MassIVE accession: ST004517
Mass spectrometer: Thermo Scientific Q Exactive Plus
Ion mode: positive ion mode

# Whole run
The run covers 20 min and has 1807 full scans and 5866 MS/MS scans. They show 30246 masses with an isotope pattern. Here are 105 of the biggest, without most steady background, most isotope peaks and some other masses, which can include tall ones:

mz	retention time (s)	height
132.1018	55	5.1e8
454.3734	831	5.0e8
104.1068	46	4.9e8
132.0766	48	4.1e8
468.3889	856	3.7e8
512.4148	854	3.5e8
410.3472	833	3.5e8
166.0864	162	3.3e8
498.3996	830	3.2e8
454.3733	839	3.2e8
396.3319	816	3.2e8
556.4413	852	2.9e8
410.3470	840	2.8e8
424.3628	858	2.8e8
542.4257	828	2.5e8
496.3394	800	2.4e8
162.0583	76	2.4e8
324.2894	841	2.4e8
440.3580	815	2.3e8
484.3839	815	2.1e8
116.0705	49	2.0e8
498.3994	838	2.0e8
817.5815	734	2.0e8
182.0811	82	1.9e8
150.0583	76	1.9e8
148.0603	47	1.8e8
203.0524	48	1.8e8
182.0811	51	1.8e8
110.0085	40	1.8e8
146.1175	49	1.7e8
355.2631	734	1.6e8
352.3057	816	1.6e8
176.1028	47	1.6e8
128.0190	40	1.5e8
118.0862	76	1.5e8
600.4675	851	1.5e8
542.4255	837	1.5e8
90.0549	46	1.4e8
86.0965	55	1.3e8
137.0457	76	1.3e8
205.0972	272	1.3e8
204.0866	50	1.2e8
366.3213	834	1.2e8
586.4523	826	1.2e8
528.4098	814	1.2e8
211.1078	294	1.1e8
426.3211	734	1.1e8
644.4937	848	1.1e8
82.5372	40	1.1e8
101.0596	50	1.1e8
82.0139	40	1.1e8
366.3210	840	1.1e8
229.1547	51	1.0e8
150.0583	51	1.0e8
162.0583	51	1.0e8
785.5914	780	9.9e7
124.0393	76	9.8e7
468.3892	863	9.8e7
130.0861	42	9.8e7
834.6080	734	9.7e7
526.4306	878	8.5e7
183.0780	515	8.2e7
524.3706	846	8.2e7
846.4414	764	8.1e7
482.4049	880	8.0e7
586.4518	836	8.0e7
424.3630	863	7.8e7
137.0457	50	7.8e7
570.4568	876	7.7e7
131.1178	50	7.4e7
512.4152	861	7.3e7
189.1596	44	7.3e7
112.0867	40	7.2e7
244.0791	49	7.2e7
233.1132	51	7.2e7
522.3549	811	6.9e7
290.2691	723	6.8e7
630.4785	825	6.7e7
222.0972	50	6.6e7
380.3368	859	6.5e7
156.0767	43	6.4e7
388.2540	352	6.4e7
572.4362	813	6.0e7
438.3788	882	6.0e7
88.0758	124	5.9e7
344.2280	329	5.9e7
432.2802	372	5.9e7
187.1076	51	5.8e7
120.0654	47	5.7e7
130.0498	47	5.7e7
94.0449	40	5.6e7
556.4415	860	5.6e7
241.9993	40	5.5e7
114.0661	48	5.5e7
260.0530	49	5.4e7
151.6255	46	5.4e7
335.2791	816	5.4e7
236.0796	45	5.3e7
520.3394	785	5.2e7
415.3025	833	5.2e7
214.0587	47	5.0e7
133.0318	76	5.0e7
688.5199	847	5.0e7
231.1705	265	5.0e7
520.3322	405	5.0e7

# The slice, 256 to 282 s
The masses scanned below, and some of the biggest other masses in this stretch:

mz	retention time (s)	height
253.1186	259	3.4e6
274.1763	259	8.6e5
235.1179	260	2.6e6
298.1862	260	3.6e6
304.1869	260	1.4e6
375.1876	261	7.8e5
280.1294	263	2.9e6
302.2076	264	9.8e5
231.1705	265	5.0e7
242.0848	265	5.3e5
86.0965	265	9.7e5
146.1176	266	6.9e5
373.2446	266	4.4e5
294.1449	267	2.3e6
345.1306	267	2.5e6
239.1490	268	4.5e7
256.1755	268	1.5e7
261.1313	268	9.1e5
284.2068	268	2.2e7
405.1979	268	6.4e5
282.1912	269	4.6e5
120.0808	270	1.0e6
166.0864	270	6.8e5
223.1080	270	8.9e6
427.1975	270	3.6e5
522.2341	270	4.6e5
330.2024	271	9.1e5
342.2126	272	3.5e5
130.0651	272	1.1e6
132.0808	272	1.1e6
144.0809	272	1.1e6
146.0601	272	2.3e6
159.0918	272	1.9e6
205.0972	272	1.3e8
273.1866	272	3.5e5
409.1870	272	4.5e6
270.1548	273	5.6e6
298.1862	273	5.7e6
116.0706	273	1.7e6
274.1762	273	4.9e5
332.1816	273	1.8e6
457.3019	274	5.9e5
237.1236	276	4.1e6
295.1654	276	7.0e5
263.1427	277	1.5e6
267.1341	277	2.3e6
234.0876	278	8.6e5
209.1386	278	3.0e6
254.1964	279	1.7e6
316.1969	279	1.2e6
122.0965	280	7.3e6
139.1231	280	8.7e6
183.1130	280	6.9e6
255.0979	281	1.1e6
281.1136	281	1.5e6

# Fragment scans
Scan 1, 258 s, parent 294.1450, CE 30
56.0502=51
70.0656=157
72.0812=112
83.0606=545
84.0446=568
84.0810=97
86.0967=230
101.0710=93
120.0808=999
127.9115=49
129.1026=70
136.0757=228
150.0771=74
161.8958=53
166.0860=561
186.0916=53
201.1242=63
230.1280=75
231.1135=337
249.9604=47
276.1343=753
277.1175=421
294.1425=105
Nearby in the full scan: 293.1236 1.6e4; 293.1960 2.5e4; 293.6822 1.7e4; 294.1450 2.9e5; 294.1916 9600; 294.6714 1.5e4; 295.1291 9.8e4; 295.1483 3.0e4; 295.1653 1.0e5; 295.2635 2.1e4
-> [M+H]+ of C14H19N3O4; a weak lead is Gln-Phe, NC(=O)CCC(N)C(=O)NC(Cc1ccccc1)C(=O)O or something close to it. Estimated probability 0.69. Likely class: Carboxylic acids and derivatives.
Assigned peaks:
56.0502 C3H6N+
70.0656 C4H8N+
72.0812 C4H10N+
83.0606 C4H7N2+
84.0446 C4H6NO+
84.0810 C5H10N+
86.0967 C5H12N+
101.0710 C4H9N2O+
120.0808 C8H10N+
129.1026 C6H13N2O+
136.0757 C8H10NO+
150.0771 C5H12NO4+
166.0860 C9H12NO2+
186.0916 C12H12NO+
201.1242 C9H17N2O3+
230.1280 C13H16N3O+
231.1135 C13H15N2O2+
276.1343 C14H18N3O3+
277.1175 C14H17N2O4+
294.1425 C14H20N3O4+ (precursor)

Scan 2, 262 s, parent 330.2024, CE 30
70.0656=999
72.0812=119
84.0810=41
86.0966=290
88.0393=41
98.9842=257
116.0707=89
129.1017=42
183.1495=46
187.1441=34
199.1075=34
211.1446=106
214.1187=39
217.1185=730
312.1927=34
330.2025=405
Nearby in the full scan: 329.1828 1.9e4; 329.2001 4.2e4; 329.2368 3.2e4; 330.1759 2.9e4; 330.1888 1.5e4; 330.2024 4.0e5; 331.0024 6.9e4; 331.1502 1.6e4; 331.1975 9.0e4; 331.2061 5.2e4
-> [M+H]+ of C15H27N3O5; a weak lead is Ile-Pro-Thr, CCC(C)C(N)C(=O)N1CCCC1C(=O)NC(C(=O)O)C(C)O or something close to it. Estimated probability 0.59.
Assigned peaks:
70.0656 C4H8N+
72.0812 C4H10N+
84.0810 C5H10N+
86.0966 C5H12N+
88.0393 C3H6NO2+
116.0707 C5H10NO2+
129.1017 C6H13N2O+
183.1495 C10H19N2O+
211.1446 C11H19N2O2+
217.1185 C9H17N2O4+
330.2025 C15H28N3O5+ (precursor)

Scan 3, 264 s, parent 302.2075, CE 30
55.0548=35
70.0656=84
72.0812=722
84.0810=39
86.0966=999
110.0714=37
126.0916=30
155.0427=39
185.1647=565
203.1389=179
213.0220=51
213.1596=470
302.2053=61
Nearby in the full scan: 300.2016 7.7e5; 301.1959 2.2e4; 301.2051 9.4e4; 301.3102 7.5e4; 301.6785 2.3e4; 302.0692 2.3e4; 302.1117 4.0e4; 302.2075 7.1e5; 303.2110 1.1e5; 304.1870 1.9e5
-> [M+H]+ of C14H27N3O4; a weak lead is Ile-Val-Ala, CCC(C)C(N)C(=O)NC(C(=O)NC(C)C(=O)O)C(C)C or something close to it. Estimated probability 0.51.
Assigned peaks:
70.0656 C4H8N+
72.0812 C4H10N+
86.0966 C5H12N+
185.1647 C10H21N2O+
203.1389 C9H19N2O3+
213.1596 C11H21N2O2+
302.2053 C14H28N3O4+ (precursor)
Chance of each structure for C14H27N3O4 [M+H]+:
Ile-Val-Ala, CCC(C)C(N)C(=O)NC(C(=O)NC(C)C(=O)O)C(C)C (24%)
Val-Ile-Ala, CCC(C)C(NC(=O)C(N)C(C)C)C(=O)NC(C)C(=O)O (4%)
Leu-Val-Ala, CC(C)CC(N)C(=O)NC(C(=O)NC(C)C(=O)O)C(C)C (3%)
other (69%)

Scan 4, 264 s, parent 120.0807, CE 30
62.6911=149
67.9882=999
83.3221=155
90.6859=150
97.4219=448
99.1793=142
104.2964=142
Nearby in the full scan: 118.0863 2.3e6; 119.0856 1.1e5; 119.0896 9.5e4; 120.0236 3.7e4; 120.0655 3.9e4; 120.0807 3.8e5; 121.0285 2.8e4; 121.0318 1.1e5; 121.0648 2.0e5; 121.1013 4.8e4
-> Composition C8H10N+; not identified further. May be an in-source fragment. Some main peaks are unassigned, so the spectrum may be mixed.

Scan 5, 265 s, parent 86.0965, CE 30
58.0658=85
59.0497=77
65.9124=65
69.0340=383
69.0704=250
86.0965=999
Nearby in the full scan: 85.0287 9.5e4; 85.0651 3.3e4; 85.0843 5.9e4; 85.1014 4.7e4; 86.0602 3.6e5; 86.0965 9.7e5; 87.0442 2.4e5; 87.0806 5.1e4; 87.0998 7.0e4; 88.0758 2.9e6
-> Composition C5H12N+; not identified further. May be an in-source fragment.

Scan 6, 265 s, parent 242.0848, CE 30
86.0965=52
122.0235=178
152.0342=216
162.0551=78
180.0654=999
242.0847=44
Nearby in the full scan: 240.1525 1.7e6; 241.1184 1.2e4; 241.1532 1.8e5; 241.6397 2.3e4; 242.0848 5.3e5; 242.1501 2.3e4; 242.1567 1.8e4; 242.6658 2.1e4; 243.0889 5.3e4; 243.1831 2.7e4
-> Candidate ion formulas, none certain: C11H16NO3S+ 0.87. Top candidate: [M+H]+ of C11H15NO3S. Under C11H16NO3S+: assigned product ions: 180.0654 C9H10NO3+, 162.0551 C9H8NO2+, 152.0342 C7H6NO3+, 122.0235 C6H4NO2+, 86.0965 C5H12N+. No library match.

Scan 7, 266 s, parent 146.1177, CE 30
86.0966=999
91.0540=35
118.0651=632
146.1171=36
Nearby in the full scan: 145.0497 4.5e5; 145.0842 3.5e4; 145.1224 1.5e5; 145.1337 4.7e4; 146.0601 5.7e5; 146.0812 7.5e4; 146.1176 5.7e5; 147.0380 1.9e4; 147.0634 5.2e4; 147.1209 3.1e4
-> Composition C7H16NO2+; not identified further. Estimated probability 0.98.
Assigned peaks:
86.0966 C5H12N+
146.1171 C7H16NO2+ (precursor)

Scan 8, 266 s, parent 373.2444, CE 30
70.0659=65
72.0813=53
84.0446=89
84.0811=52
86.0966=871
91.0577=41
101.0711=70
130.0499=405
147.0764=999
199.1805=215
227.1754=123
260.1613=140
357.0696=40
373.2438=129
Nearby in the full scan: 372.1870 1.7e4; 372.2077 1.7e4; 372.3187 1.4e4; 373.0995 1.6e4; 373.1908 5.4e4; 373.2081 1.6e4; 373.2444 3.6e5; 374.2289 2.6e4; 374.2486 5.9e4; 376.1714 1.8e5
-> [M+H]+ of C17H32N4O5; a weak lead is Ile-Ile-Gln, CCC(C)C(N)C(=O)NC(C(=O)NC(CCC(N)=O)C(=O)O)C(C)CC or something close to it. Estimated probability 0.52.
Assigned peaks:
70.0659 C4H8N+
72.0813 C4H10N+
84.0446 C4H6NO+
84.0811 C5H10N+
86.0966 C5H12N+
101.0711 C4H9N2O+
130.0499 C5H8NO3+
147.0764 C5H11N2O3+
199.1805 C11H23N2O+
227.1754 C12H23N2O2+
260.1613 C11H22N3O4+
373.2438 C17H33N4O5+ (precursor)
Chance of each structure for C17H32N4O5 [M+H]+:
Ile-Ile-Gln, CCC(C)C(N)C(=O)NC(C(=O)NC(CCC(N)=O)C(=O)O)C(C)CC (12%)
Ile-Leu-Gln, CCC(C)C(N)C(=O)NC(CC(C)C)C(=O)NC(CCC(N)=O)C(=O)O (4%)
Leu-Leu-Gln, CC(C)CC(N)C(=O)NC(CC(C)C)C(=O)NC(CCC(N)=O)C(=O)O (3%)
other (81%)

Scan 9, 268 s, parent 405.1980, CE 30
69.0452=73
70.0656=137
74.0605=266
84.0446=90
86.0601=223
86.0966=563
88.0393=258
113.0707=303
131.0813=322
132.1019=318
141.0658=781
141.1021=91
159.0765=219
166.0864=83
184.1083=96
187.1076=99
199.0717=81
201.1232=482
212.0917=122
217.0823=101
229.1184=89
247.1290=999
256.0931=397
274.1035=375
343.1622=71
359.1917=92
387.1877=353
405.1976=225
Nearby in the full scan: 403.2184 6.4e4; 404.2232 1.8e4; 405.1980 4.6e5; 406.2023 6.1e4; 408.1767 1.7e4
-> Likely formula C16H28N4O8 ([M+H]+, ion C16H29N4O8+). Estimated probability 1.00. Likely class: Polypeptides.
Assigned peaks:
69.0452 C3H5N2+
70.0656 C4H8N+
74.0605 C3H8NO+
84.0446 C4H6NO+
86.0601 C4H8NO+
86.0966 C5H12N+
88.0393 C3H6NO2+
113.0707 C5H9N2O+
131.0813 C5H11N2O2+
132.1019 C6H14NO2+
141.0658 C6H9N2O2+
141.1021 C7H13N2O+
159.0765 C6H11N2O3+
166.0864 C9H12NO2+
184.1083 C8H14N3O2+
187.1076 C8H15N2O3+
199.0717 C8H11N2O4+
201.1232 C9H17N2O3+
212.0917 C10H14NO4+
217.0823 C8H13N2O5+
229.1184 C10H17N2O4+
247.1290 C10H19N2O5+
256.0931 C10H14N3O5+
274.1035 C10H16N3O6+
343.1622 C14H23N4O6+
359.1917 C15H27N4O6+
387.1877 C16H27N4O7+
405.1976 C16H29N4O8+ (precursor)
Chance of each structure for C16H28N4O8 [M+H]+:
CC(C)CC(NC(=O)C(CC(=O)O)NC(=O)C(NC(=O)CN)C(C)O)C(=O)O (in silico) (10%)
CCC(C)C(NC(=O)C(CC(=O)O)NC(=O)C(NC(=O)CN)C(C)O)C(=O)O (in silico) (4%)
other (86%)

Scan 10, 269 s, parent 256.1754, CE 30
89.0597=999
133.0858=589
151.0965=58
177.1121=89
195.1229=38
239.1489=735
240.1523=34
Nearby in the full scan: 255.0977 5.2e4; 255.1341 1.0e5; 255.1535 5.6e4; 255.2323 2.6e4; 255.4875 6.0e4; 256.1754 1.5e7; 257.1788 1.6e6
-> Best structure, with high confidence: pentaethylene glycol, OCCOCCOCCOCCOCCO (C10H22O6, [M+NH4]+). Estimated probability 0.91.
Assigned peaks:
89.0597 C4H9O2+ from *CCOCCO
151.0965 C6H15O4+ from *OCCOCCOCCO
177.1121 C8H17O4+ from *CCOCCOCCOCCO
239.1489 C10H23O6+
Chance of each structure for C10H22O6 [M+NH4]+:
pentaethylene glycol, OCCOCCOCCOCCOCCO (91%)
other (9%)

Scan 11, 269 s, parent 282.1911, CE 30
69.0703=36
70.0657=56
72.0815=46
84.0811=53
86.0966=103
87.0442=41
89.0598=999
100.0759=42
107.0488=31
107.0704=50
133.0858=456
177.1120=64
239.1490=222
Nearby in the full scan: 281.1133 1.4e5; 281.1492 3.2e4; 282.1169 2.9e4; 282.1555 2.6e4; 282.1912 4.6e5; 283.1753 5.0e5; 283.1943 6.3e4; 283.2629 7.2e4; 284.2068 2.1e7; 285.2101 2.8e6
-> Composition C12H28NO6+; not identified further. Estimated probability 0.99.
Assigned peaks:
70.0657 C4H8N+
72.0815 C4H10N+
84.0811 C5H10N+
86.0966 C5H12N+
87.0442 C4H7O2+
89.0598 C4H9O2+
100.0759 C5H10NO+
107.0704 C4H11O3+
177.1120 C8H17O4+
239.1490 C10H23O6+

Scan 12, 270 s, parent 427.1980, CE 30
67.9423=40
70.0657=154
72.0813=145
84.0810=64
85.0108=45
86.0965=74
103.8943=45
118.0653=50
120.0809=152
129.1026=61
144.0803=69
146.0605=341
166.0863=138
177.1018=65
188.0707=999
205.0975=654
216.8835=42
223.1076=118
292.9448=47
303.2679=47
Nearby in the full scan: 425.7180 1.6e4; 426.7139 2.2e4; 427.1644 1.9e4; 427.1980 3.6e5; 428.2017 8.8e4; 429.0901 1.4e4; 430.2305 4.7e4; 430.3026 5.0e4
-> Candidate ion formulas, none certain: C22H27N4O5+ 0.64. Top candidate: [M+H]+ of C22H26N4O5. Under C22H27N4O5+: fragment formulas: 223.1076 C11H15N2O3+, 205.0975 C11H13N2O2+, 188.0707 C11H10NO2+, 177.1018 C10H13N2O+, 166.0863 C9H12NO2+, 146.0605 C9H8NO+, 144.0803 C10H10N+, 129.1026 C6H13N2O+, 120.0809 C8H10N+, 118.0653 C8H8N+, 86.0965 C5H12N+, 84.0810 C5H10N+, 72.0813 C4H10N+, 70.0657 C4H8N+. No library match.

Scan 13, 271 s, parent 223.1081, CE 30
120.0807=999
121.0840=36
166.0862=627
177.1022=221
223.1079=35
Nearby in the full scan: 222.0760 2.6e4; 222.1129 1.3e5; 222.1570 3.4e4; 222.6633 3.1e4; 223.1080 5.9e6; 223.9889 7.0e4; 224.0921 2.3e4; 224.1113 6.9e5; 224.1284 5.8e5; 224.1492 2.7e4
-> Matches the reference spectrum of Glycyl-L-phenylalanine. Formula C11H14N2O3, ion [M+H]+, structure NCC(=O)NC(Cc1ccccc1)C(=O)O.
Assigned peaks:
120.0807 C8H10N+ phenylalanine immonium
166.0862 C9H12NO2+ from *NC(Cc1ccccc1)C(=O)O
177.1022 C10H13N2O+
223.1079 C11H15N2O3+ (precursor)

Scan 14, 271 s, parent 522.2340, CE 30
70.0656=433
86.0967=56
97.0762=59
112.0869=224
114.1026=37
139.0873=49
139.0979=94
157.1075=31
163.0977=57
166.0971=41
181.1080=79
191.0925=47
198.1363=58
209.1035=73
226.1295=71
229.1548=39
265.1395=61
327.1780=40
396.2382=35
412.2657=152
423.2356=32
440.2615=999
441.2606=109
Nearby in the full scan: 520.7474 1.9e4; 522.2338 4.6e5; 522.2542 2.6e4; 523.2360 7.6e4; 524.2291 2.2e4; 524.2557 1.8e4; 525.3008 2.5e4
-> Fragments with one fitting formula: 163.0977 C8H11N4+, 139.0979 C6H11N4+, 112.0869 C5H10N3+, 97.0762 C5H9N2+, 86.0967 C5H12N+, 70.0656 C4H8N+. Formula: undetermined. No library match.

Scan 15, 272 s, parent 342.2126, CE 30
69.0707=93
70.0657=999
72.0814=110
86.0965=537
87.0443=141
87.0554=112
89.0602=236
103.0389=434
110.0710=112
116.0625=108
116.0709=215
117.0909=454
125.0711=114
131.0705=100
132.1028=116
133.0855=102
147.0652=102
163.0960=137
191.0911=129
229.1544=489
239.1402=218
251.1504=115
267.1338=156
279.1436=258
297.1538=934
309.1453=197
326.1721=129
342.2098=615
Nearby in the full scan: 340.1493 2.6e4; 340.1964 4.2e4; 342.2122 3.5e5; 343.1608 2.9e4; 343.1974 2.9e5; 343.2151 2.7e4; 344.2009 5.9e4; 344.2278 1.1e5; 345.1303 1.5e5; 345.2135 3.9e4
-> Losses from the precursor: C2H7N to 297.1538, C3H9NO2 to 251.1504. Candidate ion formulas, none certain: C14H32NO8+ 0.70. Under C14H32NO8+: fragments: 297.1538 C12H25O8+, 279.1436 C12H23O7+, 163.0960 C7H15O4+, 147.0652 C6H11O4+, 131.0705 C6H11O3+, 117.0909 C6H13O2+, 103.0389 C4H7O3+, 89.0602 C4H9O2+, 87.0443 C4H7O2+, 69.0707 C5H9+. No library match.

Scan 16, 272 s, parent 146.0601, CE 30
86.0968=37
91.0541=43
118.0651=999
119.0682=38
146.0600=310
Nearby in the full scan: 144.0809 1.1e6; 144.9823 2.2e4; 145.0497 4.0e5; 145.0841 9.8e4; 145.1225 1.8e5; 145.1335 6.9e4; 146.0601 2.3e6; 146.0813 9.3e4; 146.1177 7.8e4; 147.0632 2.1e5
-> Composition C9H8NO+; not identified further. May be an in-source fragment. Estimated probability 1.00.
Assigned peaks:
91.0541 C7H7+
118.0651 C8H8N+
146.0600 C9H8NO+ (precursor)

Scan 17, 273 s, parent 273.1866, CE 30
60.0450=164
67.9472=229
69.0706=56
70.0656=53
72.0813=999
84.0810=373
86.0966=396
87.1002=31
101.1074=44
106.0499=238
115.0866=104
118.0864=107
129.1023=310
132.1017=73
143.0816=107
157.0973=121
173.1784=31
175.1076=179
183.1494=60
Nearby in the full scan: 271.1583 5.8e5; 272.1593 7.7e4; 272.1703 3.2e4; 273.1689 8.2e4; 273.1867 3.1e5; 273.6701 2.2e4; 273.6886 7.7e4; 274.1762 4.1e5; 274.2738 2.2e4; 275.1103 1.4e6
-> Fragments with one fitting formula: 72.0813 C4H10N+, 70.0656 C4H8N+. Formula: undetermined. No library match.

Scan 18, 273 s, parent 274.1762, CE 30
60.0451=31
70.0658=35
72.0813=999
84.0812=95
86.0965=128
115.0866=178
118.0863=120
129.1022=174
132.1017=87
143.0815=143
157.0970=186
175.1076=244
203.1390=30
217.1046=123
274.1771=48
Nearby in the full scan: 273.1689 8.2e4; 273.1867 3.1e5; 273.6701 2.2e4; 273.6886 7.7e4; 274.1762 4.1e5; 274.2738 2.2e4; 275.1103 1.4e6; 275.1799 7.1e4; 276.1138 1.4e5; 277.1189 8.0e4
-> Likely formula C12H23N3O4 ([M+H]+, ion C12H24N3O4+). Estimated probability 0.99.
Assigned peaks:
72.0813 C4H10N+
84.0812 C5H10N+
86.0965 C5H12N+
115.0866 C5H11N2O+
118.0863 C5H12NO2+
129.1022 C6H13N2O+
132.1017 C6H14NO2+
143.0815 C6H11N2O2+
157.0970 C7H13N2O2+
175.1076 C7H15N2O3+
274.1771 C12H24N3O4+ (precursor)
Chance of each structure for C12H23N3O4 [M+H]+:
Val-Gly-Val, CC(C)C(N)C(=O)NCC(=O)NC(C(=O)O)C(C)C (39%)
Gly-Val-Val, CC(C)C(NC(=O)C(NC(=O)CN)C(C)C)C(=O)O (4%)
other (57%)

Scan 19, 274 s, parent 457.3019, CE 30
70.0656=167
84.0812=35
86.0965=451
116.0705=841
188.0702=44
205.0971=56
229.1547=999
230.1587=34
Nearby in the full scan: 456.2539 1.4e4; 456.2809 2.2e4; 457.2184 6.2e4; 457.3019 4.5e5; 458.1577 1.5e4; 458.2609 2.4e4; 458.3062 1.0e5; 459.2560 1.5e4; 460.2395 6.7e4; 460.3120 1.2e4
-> Composition C22H41N4O6+; not identified further. Estimated probability 0.99.
Assigned peaks:
70.0656 C4H8N+
86.0965 C5H12N+
116.0705 C5H10NO2+
188.0702 C11H10NO2+
205.0971 C11H13N2O2+
229.1547 C11H21N2O3+

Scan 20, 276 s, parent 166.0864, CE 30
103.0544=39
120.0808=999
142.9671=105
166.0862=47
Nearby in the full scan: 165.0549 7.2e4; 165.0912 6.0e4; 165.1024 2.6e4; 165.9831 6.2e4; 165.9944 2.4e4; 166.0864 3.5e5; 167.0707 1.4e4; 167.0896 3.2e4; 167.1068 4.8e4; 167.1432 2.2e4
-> Elutes with scan 13, whose fragments include this mass, so it may be a piece formed before the scan. Going by this scan only: Composition C9H12NO2+; not identified further. May be an in-source fragment. Estimated probability 1.00.
Assigned peaks:
120.0808 C8H10N+
166.0862 C9H12NO2+ (precursor)

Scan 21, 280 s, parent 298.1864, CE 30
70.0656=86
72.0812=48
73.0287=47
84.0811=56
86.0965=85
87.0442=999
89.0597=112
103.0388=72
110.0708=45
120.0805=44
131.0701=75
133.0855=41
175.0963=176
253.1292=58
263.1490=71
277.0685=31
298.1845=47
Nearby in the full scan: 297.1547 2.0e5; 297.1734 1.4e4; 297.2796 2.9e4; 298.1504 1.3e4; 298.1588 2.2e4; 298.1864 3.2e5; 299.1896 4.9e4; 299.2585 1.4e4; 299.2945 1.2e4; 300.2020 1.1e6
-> Likely formula C12H24O7 ([M+NH4]+, ion C12H28NO7+). Estimated probability 0.97.
Assigned peaks:
73.0287 C3H5O2+
87.0442 C4H7O2+
89.0597 C4H9O2+
103.0388 C4H7O3+
131.0701 C6H11O3+
253.1292 C10H21O7+
263.1490 C12H23O6+
298.1845 C12H28NO7+ (precursor)
Chance of each structure for C12H24O7 [M+NH4]+:
O=CCOCCOCCOCCOCCOCCO (14%)
1,4,7,10,13,16-hexaoxacyclooctadecan-2-ol, OC1COCCOCCOCCOCCOCCO1 (6%)
other (80%)

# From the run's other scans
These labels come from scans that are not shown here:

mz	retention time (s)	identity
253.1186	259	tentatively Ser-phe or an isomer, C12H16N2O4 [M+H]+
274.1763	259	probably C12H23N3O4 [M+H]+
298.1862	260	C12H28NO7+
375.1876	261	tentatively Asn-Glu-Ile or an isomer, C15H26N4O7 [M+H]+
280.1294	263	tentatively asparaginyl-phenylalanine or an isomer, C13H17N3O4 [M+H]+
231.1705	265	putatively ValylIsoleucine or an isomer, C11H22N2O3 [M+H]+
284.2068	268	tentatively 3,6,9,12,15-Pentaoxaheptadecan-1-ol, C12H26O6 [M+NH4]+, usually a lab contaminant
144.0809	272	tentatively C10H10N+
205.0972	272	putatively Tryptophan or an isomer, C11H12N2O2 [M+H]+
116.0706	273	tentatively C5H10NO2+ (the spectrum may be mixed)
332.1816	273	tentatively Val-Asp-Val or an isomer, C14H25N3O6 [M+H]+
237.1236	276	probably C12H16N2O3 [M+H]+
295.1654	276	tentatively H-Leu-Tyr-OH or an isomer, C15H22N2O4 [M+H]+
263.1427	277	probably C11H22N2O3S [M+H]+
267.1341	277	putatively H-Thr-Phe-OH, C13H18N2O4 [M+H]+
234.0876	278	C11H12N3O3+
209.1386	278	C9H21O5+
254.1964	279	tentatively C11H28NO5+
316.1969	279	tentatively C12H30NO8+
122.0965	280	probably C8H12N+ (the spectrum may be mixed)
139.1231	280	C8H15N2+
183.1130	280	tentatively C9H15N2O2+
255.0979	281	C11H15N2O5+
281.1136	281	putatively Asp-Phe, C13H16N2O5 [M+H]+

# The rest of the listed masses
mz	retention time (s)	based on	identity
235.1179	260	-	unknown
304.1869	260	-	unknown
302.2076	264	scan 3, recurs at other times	tentatively Ile-Val-Ala or an isomer, C14H27N3O4 [M+H]+ (perhaps background, or a peak's tail)
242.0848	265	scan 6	unknown
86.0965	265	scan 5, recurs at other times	probably C5H12N+ (perhaps background, or a peak's tail)
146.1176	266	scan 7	C7H16NO2+
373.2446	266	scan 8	tentatively Ile-Ile-Gln or an isomer, C17H32N4O5 [M+H]+
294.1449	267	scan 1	tentatively Gln-Phe or an isomer, C14H19N3O4 [M+H]+
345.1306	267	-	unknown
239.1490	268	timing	probably [M+H]+ of the molecule that gives 256.1755 (pentaethylene glycol), usually a lab contaminant
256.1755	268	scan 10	pentaethylene glycol, C10H22O6 [M+NH4]+, usually a lab contaminant
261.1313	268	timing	probably [M+Na]+ of the molecule that gives 256.1755 (pentaethylene glycol), usually a lab contaminant
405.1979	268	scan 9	probably C16H28N4O8 [M+H]+
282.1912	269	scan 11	C12H28NO6+
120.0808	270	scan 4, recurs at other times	probably C8H10N+ (the spectrum may be mixed) (perhaps background, or a peak's tail)
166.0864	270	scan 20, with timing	C9H12NO2+, probably an in-source fragment of the molecule that gives 223.1080 (putatively Glycyl-L-phenylalanine)
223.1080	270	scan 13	putatively Glycyl-L-phenylalanine, C11H14N2O3 [M+H]+
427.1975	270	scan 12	unknown
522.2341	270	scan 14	unknown
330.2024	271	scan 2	tentatively Ile-Pro-Thr or an isomer, C15H27N3O5 [M+H]+
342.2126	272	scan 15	unknown
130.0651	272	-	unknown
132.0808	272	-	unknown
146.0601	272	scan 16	C9H8NO+
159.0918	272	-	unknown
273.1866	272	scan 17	unknown
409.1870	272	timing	probably [2M+H]+ of the molecule that gives 205.0972 (putatively Tryptophan or an isomer)
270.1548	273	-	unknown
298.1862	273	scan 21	probably C12H24O7 [M+NH4]+
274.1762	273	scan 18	probably C12H23N3O4 [M+H]+
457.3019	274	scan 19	C22H41N4O6+

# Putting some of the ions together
- At 268 s, 3 masses probably come from one molecule, pentaethylene glycol (C10H22O6), usually a lab contaminant: 256.1755 [M+NH4]+, 239.1490 [M+H]+ and 261.1313 [M+Na]+.
- At 270 s, 2 masses probably come from one molecule, putatively Glycyl-L-phenylalanine (C11H14N2O3): 223.1080 [M+H]+ and 166.0864 fragment.
- At 272 s, 2 masses probably come from one molecule, putatively Tryptophan or an isomer (C11H12N2O2): 205.0972 [M+H]+ and 409.1870 [2M+H]+.